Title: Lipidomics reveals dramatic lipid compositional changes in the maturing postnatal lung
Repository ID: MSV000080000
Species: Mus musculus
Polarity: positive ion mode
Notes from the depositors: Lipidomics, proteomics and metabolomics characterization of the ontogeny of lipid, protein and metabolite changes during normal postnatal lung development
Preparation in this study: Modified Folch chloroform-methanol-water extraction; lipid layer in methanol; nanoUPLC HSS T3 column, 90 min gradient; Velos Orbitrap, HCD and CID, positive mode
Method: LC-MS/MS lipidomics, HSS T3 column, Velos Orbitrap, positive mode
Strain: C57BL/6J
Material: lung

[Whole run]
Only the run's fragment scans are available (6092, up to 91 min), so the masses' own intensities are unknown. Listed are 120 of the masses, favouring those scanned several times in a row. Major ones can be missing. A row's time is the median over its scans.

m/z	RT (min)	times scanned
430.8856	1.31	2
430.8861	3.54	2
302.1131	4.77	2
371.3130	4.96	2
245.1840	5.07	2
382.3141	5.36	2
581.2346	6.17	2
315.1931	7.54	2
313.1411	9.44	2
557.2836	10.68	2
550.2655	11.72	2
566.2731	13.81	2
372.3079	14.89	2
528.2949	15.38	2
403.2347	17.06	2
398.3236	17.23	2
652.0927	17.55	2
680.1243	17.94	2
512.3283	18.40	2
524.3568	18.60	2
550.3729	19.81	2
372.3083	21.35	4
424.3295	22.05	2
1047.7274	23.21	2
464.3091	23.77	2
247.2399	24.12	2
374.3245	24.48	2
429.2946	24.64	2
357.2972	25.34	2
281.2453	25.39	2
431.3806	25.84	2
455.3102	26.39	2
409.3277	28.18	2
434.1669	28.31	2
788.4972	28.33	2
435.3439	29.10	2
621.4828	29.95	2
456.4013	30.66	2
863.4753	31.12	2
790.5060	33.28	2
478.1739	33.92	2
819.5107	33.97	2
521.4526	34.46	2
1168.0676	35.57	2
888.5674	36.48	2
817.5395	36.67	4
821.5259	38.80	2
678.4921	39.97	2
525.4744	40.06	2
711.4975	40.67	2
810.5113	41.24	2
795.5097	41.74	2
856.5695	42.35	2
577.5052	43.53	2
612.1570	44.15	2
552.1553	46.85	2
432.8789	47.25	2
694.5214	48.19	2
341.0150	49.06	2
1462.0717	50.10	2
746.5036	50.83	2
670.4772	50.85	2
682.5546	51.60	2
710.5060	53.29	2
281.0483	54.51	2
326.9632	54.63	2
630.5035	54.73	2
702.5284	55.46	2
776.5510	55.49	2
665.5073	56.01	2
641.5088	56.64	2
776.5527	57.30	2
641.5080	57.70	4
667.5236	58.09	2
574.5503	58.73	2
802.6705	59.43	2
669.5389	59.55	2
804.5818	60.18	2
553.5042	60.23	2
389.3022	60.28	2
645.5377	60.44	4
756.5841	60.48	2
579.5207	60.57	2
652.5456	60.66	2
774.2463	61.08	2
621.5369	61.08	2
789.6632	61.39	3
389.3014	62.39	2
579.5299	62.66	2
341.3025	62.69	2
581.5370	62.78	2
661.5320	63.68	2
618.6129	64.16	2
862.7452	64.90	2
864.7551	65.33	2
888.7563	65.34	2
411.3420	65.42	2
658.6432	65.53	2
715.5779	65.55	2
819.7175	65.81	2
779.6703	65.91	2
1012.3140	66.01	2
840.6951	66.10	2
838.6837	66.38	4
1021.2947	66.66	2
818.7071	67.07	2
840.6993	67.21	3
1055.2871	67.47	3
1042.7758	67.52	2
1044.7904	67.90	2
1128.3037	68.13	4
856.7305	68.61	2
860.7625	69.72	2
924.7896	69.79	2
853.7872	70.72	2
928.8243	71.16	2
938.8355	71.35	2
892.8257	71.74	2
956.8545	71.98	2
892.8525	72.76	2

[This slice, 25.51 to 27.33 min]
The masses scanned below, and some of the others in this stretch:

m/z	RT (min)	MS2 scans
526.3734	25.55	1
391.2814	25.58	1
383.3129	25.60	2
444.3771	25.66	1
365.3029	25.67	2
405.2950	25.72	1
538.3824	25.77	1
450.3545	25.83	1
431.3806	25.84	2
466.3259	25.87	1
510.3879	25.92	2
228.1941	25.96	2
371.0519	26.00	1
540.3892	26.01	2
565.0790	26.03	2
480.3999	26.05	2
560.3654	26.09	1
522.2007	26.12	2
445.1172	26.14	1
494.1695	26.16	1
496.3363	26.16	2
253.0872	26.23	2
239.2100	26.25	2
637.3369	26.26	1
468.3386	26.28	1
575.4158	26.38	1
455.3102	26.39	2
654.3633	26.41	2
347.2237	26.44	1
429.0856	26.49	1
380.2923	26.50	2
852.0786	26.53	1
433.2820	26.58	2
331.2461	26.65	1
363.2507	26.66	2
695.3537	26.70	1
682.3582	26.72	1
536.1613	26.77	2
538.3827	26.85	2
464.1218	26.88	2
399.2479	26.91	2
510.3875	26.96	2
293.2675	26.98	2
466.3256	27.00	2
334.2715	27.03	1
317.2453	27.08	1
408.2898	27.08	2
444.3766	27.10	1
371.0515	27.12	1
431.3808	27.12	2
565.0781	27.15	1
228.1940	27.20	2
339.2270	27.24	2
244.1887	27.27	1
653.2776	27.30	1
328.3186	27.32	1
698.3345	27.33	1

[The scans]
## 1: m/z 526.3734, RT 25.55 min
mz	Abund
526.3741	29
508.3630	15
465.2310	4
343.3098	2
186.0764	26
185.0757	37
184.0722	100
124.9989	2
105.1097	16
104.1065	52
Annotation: Ion formula probably C26H55NO7P+. Class: Glycerophospholipids. The selected precursor is its M+2 isotope peak.

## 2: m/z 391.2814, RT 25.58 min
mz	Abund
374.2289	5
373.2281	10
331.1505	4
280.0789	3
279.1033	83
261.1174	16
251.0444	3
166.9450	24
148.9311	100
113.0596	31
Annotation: Ion formula probably C24H39O4+. Much of the strong signal is not assigned to this ion.

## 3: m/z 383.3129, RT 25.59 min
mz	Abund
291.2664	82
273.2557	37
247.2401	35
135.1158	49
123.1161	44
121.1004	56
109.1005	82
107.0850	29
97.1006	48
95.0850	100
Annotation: Tentatively the lipid MG 20:2 (C23H42O4, [M+H]+).
Annotated peaks:
291.2664 C20H35O+
273.2557 C20H33+
247.2401 C18H31+
135.1158 C10H15+
123.1161 C9H15+
121.1004 C9H13+
109.1005 C8H13+
107.0850 C8H11+
97.1006 C7H13+
95.0850 C7H11+

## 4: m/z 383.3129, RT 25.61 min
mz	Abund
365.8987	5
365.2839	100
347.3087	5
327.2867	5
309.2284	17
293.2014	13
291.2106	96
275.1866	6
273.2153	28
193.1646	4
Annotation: Composition C23H43O4+; not identified further. This scan alone may not settle the call. Much of the strong signal is not assigned to this ion.

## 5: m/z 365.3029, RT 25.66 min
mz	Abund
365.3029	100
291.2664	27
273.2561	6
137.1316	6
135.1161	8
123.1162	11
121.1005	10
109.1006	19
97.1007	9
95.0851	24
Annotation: Tentatively the lipid MG 20:2 (C23H42O4, [M+H-H2O]+).
Annotated peaks:
365.3029 precursor
291.2664 C20H35O+
273.2561 C20H33+
137.1316 C10H17+
135.1161 C10H15+
123.1162 C9H15+
121.1005 C9H13+
109.1006 C8H13+
97.1007 C7H13+
95.0851 C7H11+

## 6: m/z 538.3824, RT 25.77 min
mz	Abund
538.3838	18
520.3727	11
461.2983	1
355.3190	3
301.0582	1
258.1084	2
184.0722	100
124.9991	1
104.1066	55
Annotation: Lipid: LPC 19:0 (C27H56NO7P, [M+H]+).
Annotated peaks:
538.3838 precursor
520.3727 C27H55NO6P+
184.0722 C5H15NO4P+
104.1066 C5H14NO+

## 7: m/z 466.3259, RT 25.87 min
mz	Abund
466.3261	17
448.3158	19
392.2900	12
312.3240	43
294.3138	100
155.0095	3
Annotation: C23H49NO6P+; most likely C23H48NO6P as [M+H]+. No structure assigned. Class: Glycerophospholipids.
Annotated peaks:
466.3261 precursor
448.3158 C23H47NO5P+
392.2900 C20H43NO4P+
312.3240 C20H42NO+
294.3138 C20H40N+

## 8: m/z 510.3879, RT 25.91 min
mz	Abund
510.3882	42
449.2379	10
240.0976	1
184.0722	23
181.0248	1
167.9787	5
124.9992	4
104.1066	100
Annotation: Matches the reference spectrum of LPC O-18:0: C26H56NO6P, ion [M+H]+. Class: ether lysophosphatidylcholine.
Annotated peaks:
510.3882 precursor
240.0976 C8H19NO5P+
184.0722 C5H15NO4P+
181.0248 C5H10O5P+
124.9992 C2H6O4P+
104.1066 C5H14NO+

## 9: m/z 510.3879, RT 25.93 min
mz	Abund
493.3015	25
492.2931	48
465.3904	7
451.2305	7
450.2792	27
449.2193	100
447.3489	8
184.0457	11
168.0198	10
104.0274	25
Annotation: Ion formula probably C26H57NO6P+. Much of the strong signal is not assigned to this ion.

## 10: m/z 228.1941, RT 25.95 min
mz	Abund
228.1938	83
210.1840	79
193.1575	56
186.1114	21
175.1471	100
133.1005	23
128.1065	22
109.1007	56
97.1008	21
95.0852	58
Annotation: Composition C13H26NO2+; not identified further. Class: Fatty Acyls.
Annotated peaks:
228.1938 precursor
210.1840 C13H24NO+
193.1575 C13H21O+
175.1471 C13H19+
133.1005 C10H13+
128.1065 C7H14NO+
109.1007 C8H13+
97.1008 C7H13+
95.0852 C7H11+

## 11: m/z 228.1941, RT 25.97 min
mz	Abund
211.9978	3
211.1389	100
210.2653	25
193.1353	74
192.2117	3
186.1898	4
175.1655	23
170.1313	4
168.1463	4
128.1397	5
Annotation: Composition C13H26NO2+; not identified further. This scan alone may not settle the call. Much of the strong signal is not assigned to this ion.

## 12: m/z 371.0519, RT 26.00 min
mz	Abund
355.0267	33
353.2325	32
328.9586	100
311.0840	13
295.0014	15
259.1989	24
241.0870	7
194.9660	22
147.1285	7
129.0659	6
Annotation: Reads as metal adduct ion. This scan alone may not settle the call.

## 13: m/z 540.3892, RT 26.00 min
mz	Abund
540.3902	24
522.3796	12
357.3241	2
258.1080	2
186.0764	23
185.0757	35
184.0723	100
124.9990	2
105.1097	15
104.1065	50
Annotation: Losses from the precursor: H2O to 522.3796. Low-mass fragments fit 104.1065 C5H14NO+.

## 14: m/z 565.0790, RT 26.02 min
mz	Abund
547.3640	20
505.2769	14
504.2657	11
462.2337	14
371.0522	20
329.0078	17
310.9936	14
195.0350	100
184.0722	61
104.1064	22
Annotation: Low-mass fragments fit 104.1064 C5H14NO+.

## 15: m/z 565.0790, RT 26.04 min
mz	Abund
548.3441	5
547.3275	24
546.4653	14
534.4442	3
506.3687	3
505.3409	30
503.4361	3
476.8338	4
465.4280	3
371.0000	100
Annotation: [M+H]+ of C16H26N2O16P2; a weak lead is dTDP-D-glucose, Cc1cn(C2CC(O)C(COP(=O)(O)OP(=O)(O)OC3OC(CO)C(O)C(O)C3O)O2)c(=O)[nH]c1=O or something close to it.
Annotated peaks:
371.0000 C10H12O13P+

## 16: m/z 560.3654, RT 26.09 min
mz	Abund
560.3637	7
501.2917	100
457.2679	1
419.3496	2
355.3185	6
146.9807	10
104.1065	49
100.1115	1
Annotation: C27H56NNaO7P+; most likely C27H56NO7P as [M+Na]+. No structure assigned. Class: Glycerophospholipids.
Annotated peaks:
560.3637 precursor
501.2917 C24H47NaO7P+
355.3185 C22H43O3+
146.9807 C2H5NaO4P+
104.1065 C5H14NO+

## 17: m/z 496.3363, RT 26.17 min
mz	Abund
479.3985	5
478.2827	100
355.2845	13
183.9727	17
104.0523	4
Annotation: Composition C24H51NO7P+; not identified further. This scan alone may not settle the call. Much of the strong signal is not assigned to this ion.

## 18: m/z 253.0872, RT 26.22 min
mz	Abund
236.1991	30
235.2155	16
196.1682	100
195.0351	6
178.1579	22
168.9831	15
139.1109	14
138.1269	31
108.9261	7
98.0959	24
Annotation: Low-mass fragments fit 139.1109 C9H15O+.

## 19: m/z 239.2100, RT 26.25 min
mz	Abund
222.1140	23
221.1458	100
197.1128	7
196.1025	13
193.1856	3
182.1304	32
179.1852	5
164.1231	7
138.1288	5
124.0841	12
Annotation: Composition C14H27N2O+; not identified further. This scan alone may not settle the call. Much of the strong signal is not assigned to this ion.

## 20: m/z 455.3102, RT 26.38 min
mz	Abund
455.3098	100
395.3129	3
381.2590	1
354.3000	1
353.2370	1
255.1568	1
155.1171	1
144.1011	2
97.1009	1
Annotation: Low-mass fragments fit 155.1171 C8H15N2O+, 144.1011 C7H14NO2+, 97.1009 C7H13+.

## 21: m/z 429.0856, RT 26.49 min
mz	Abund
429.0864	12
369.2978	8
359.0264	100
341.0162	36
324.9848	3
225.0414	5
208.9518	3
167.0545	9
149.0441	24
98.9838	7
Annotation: Reads as siloxane background ion.

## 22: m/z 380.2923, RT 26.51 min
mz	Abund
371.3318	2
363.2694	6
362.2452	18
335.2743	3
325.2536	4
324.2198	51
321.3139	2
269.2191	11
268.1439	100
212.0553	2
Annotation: Composition C26H38NO+; not identified further. This scan alone may not settle the call. Much of the strong signal is not assigned to this ion.

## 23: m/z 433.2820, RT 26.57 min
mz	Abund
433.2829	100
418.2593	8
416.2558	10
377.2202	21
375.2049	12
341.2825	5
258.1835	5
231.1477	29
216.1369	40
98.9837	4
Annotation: Tentatively CCOc1ccc2c(c1)C(C)=CC(C)(C)N2c1cc(OCC)cc2c1NC(C)(C)C=C2C (C28H36N2O2, [M+H]+). Class: Quinolines and derivatives.
Annotated peaks:
433.2829 precursor
418.2593 C27H34N2O2+•
416.2558 C28H34NO2+
377.2202 C24H29N2O2+
375.2049 C24H27N2O2+
258.1835 C17H24NO+
231.1477 C14H19N2O+
216.1369 C14H18NO+
Chance of each structure for C28H36N2O2 [M+H]+:
CCOc1ccc2c(c1)C(C)=CC(C)(C)N2c1cc(OCC)cc2c1NC(C)(C)C=C2C (62%)
something else (38%)

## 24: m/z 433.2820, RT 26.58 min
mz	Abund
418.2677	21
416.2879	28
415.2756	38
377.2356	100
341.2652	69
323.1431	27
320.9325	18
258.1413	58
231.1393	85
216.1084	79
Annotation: Composition C28H37N2O2+; not identified further. This scan alone may not settle the call.

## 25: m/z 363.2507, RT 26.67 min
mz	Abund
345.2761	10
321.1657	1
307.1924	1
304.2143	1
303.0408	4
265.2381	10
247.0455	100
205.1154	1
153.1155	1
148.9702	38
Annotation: Composition C22H35O4+; not identified further. This scan alone may not settle the call. Much of the strong signal is not assigned to this ion.

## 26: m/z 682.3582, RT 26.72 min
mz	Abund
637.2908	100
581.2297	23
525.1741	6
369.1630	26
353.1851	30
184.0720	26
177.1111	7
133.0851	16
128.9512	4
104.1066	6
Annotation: Low-mass fragments fit 133.0851 C6H13O3+, 104.1066 C5H14NO+. Ranked ion formulas (unconfirmed): C44H48N3O4+ 0.13.

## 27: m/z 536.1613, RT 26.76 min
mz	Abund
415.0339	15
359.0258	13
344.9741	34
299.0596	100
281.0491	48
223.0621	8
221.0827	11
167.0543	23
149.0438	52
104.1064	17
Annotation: Low-mass fragments fit 149.0438 C5H9O5+, 104.1064 C5H14NO+.

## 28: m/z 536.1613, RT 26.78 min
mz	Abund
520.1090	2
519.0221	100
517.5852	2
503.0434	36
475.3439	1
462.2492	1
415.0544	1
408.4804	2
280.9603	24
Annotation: Reads as siloxane background ion. This scan alone may not settle the call.

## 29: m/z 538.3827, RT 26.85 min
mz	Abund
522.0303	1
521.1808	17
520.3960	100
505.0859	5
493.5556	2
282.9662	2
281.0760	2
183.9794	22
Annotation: Composition C27H57NO7P+; not identified further. This scan alone may not settle the call. Much of the strong signal is not assigned to this ion.

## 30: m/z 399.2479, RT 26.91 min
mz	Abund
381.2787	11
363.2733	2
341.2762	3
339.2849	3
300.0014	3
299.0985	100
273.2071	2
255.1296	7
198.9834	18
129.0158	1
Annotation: Composition C18H40O7P+; not identified further. This scan alone may not settle the call. Much of the strong signal is not assigned to this ion.

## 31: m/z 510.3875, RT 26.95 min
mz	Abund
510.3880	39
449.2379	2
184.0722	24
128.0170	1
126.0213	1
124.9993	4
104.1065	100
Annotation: Probably LPC O-18:0, C26H56NO6P, as [M+H]+.
Annotated peaks:
510.3880 precursor
184.0722 C5H15NO4P+
124.9993 C2H6O4P+
104.1065 C5H14NO+

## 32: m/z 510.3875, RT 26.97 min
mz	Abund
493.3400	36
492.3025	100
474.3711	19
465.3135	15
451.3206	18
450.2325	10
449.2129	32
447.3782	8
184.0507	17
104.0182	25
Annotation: Ion formula probably C26H57NO6P+. Much of the strong signal is not assigned to this ion.

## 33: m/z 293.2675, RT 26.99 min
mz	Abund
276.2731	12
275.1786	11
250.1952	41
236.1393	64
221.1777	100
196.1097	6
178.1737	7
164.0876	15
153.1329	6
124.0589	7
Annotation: Composition C17H33N4+; not identified further. This scan alone may not settle the call. Much of the strong signal is not assigned to this ion.

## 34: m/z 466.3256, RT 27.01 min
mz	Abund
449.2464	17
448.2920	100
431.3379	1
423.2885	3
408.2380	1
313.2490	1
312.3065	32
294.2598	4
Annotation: Composition C23H49NO6P+; not identified further. Class: Glycerophospholipids. This scan alone may not settle the call.

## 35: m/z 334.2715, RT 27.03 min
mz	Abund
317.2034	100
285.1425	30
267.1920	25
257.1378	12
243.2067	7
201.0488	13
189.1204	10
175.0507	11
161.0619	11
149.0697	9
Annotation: Ion formula probably C21H36NO2+. Much of the strong signal is not assigned to this ion.

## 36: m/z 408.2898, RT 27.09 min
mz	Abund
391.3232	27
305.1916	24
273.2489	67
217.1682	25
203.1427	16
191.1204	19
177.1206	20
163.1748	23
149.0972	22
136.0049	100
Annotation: Composition C24H42NO2S+; not identified further. This scan alone may not settle the call. Much of the strong signal is not assigned to this ion.

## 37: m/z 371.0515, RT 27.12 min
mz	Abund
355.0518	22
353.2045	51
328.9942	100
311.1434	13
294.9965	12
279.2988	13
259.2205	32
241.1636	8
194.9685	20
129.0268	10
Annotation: Reads as metal adduct ion. This scan alone may not settle the call.

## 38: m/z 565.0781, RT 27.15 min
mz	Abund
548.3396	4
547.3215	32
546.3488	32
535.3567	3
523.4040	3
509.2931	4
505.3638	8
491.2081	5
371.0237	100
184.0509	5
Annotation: [M+H]+ of C16H26N2O16P2; a weak lead is dTDP-D-glucose, Cc1cn(C2CC(O)C(COP(=O)(O)OP(=O)(O)OC3OC(CO)C(O)C(O)C3O)O2)c(=O)[nH]c1=O or something close to it.

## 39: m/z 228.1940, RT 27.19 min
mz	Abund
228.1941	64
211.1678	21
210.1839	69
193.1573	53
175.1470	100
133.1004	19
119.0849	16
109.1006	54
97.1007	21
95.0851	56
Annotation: Composition C13H26NO2+; not identified further. Class: Fatty Acyls.
Annotated peaks:
228.1941 precursor
211.1678 C13H23O2+
210.1839 C13H24NO+
193.1573 C13H21O+
175.1470 C13H19+
133.1004 C10H13+
119.0849 C9H11+
109.1006 C8H13+
97.1007 C7H13+
95.0851 C7H11+

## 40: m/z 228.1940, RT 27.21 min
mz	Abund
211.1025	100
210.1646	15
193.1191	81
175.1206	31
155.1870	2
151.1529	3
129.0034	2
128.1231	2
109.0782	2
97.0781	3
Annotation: Ion formula probably C13H26NO2+. Much of the strong signal is not assigned to this ion.

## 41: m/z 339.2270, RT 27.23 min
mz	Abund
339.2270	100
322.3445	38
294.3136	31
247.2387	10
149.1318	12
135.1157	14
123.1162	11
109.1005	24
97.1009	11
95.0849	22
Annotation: Ion formula probably C21H32NaO2+.
Annotated peaks:
339.2270 precursor
149.1318 C11H17+
135.1157 C10H15+
123.1162 C9H15+
109.1005 C8H13+
97.1009 C7H13+
95.0849 C7H11+

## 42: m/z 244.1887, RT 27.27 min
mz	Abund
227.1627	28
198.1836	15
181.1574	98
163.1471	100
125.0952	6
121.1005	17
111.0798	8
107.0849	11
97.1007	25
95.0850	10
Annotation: Composition C13H26NO3+; not identified further.
Annotated peaks:
227.1627 C13H23O3+
198.1836 C12H24NO+
181.1574 C12H21O+
163.1471 C12H19+
125.0952 C8H13O+
121.1005 C9H13+
111.0798 C7H11O+
107.0849 C8H11+
97.1007 C7H13+
95.0850 C7H11+

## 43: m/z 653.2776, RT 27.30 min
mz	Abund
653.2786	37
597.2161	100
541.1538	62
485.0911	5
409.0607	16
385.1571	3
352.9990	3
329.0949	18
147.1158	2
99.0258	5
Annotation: Losses from the precursor: C4H8 to 597.2161. Ranked ion formulas (unconfirmed): C29H49O14S+ 0.33; C36H42N2NaO8+ 0.19.

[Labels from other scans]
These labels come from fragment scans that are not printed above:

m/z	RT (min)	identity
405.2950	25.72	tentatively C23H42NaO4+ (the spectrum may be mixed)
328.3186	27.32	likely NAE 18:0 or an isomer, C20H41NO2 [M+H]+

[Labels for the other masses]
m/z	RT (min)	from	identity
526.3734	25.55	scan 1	perhaps an isotope peak of C26H55NO7P+
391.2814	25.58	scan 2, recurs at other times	tentatively C24H39O4+ (the spectrum may be mixed) (perhaps background, or a peak's tail)
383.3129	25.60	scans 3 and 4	tentatively MG 20:2, C23H42O4 [M+H]+
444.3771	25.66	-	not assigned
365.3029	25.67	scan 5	tentatively MG 20:2, C23H42O4 [M+H-H2O]+
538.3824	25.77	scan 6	LPC 19:0, C27H56NO7P [M+H]+
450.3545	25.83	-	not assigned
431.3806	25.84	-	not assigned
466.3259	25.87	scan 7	probably C23H48NO6P [M+H]+
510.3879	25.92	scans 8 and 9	putatively LPC O-18:0, C26H56NO6P [M+H]+
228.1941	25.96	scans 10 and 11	C13H26NO2+
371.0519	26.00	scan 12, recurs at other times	probably a metal adduct ion (perhaps background, or a peak's tail)
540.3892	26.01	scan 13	not assigned
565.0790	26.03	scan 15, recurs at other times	tentatively dTDP-D-glucose or an isomer, C16H26N2O16P2 [M+H]+ (perhaps background, or a peak's tail)
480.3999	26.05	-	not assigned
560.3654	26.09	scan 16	probably C27H56NO7P [M+Na]+
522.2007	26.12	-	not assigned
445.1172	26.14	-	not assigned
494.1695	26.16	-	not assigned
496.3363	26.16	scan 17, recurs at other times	probably C24H51NO7P+ (the spectrum may be mixed) (perhaps background, or a peak's tail)
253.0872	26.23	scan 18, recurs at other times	not assigned (perhaps background, or a peak's tail)
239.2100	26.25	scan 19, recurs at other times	probably C14H27N2O+ (the spectrum may be mixed) (perhaps background, or a peak's tail)
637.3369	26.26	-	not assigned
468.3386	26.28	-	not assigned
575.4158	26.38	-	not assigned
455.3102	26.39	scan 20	not assigned
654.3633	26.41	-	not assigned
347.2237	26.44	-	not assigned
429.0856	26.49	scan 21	probably a siloxane background ion
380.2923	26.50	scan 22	probably C26H38NO+ (the spectrum may be mixed)
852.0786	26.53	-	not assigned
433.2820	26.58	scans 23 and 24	tentatively CCOc1ccc2c(c1)C(C)=CC(C)(C)N2c1cc(OCC)cc2c1NC(C)(C)C=C2C, C28H36N2O2 [M+H]+, usually a lab contaminant
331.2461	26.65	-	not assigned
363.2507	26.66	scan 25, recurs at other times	probably C22H35O4+ (the spectrum may be mixed) (perhaps background, or a peak's tail)
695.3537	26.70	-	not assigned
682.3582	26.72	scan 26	not assigned
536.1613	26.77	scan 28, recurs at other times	probably a siloxane background ion (perhaps background, or a peak's tail)
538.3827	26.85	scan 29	probably C27H57NO7P+ (the spectrum may be mixed)
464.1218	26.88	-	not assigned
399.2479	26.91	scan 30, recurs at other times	probably C18H40O7P+ (the spectrum may be mixed) (perhaps background, or a peak's tail)
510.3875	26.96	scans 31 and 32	likely LPC O-18:0, C26H56NO6P [M+H]+
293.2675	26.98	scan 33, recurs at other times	probably C17H33N4+ (the spectrum may be mixed) (perhaps background, or a peak's tail)
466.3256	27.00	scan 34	probably C23H49NO6P+
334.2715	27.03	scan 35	tentatively C21H36NO2+ (the spectrum may be mixed)
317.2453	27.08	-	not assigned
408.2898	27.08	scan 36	probably C24H42NO2S+ (the spectrum may be mixed)
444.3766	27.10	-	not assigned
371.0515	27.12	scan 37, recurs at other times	probably a metal adduct ion (perhaps background, or a peak's tail)
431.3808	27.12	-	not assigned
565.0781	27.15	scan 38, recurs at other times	tentatively dTDP-D-glucose or an isomer, C16H26N2O16P2 [M+H]+ (perhaps background, or a peak's tail)
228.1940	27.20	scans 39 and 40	C13H26NO2+
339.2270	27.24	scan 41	tentatively C21H32NaO2+
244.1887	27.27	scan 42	C13H26NO3+
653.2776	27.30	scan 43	not assigned
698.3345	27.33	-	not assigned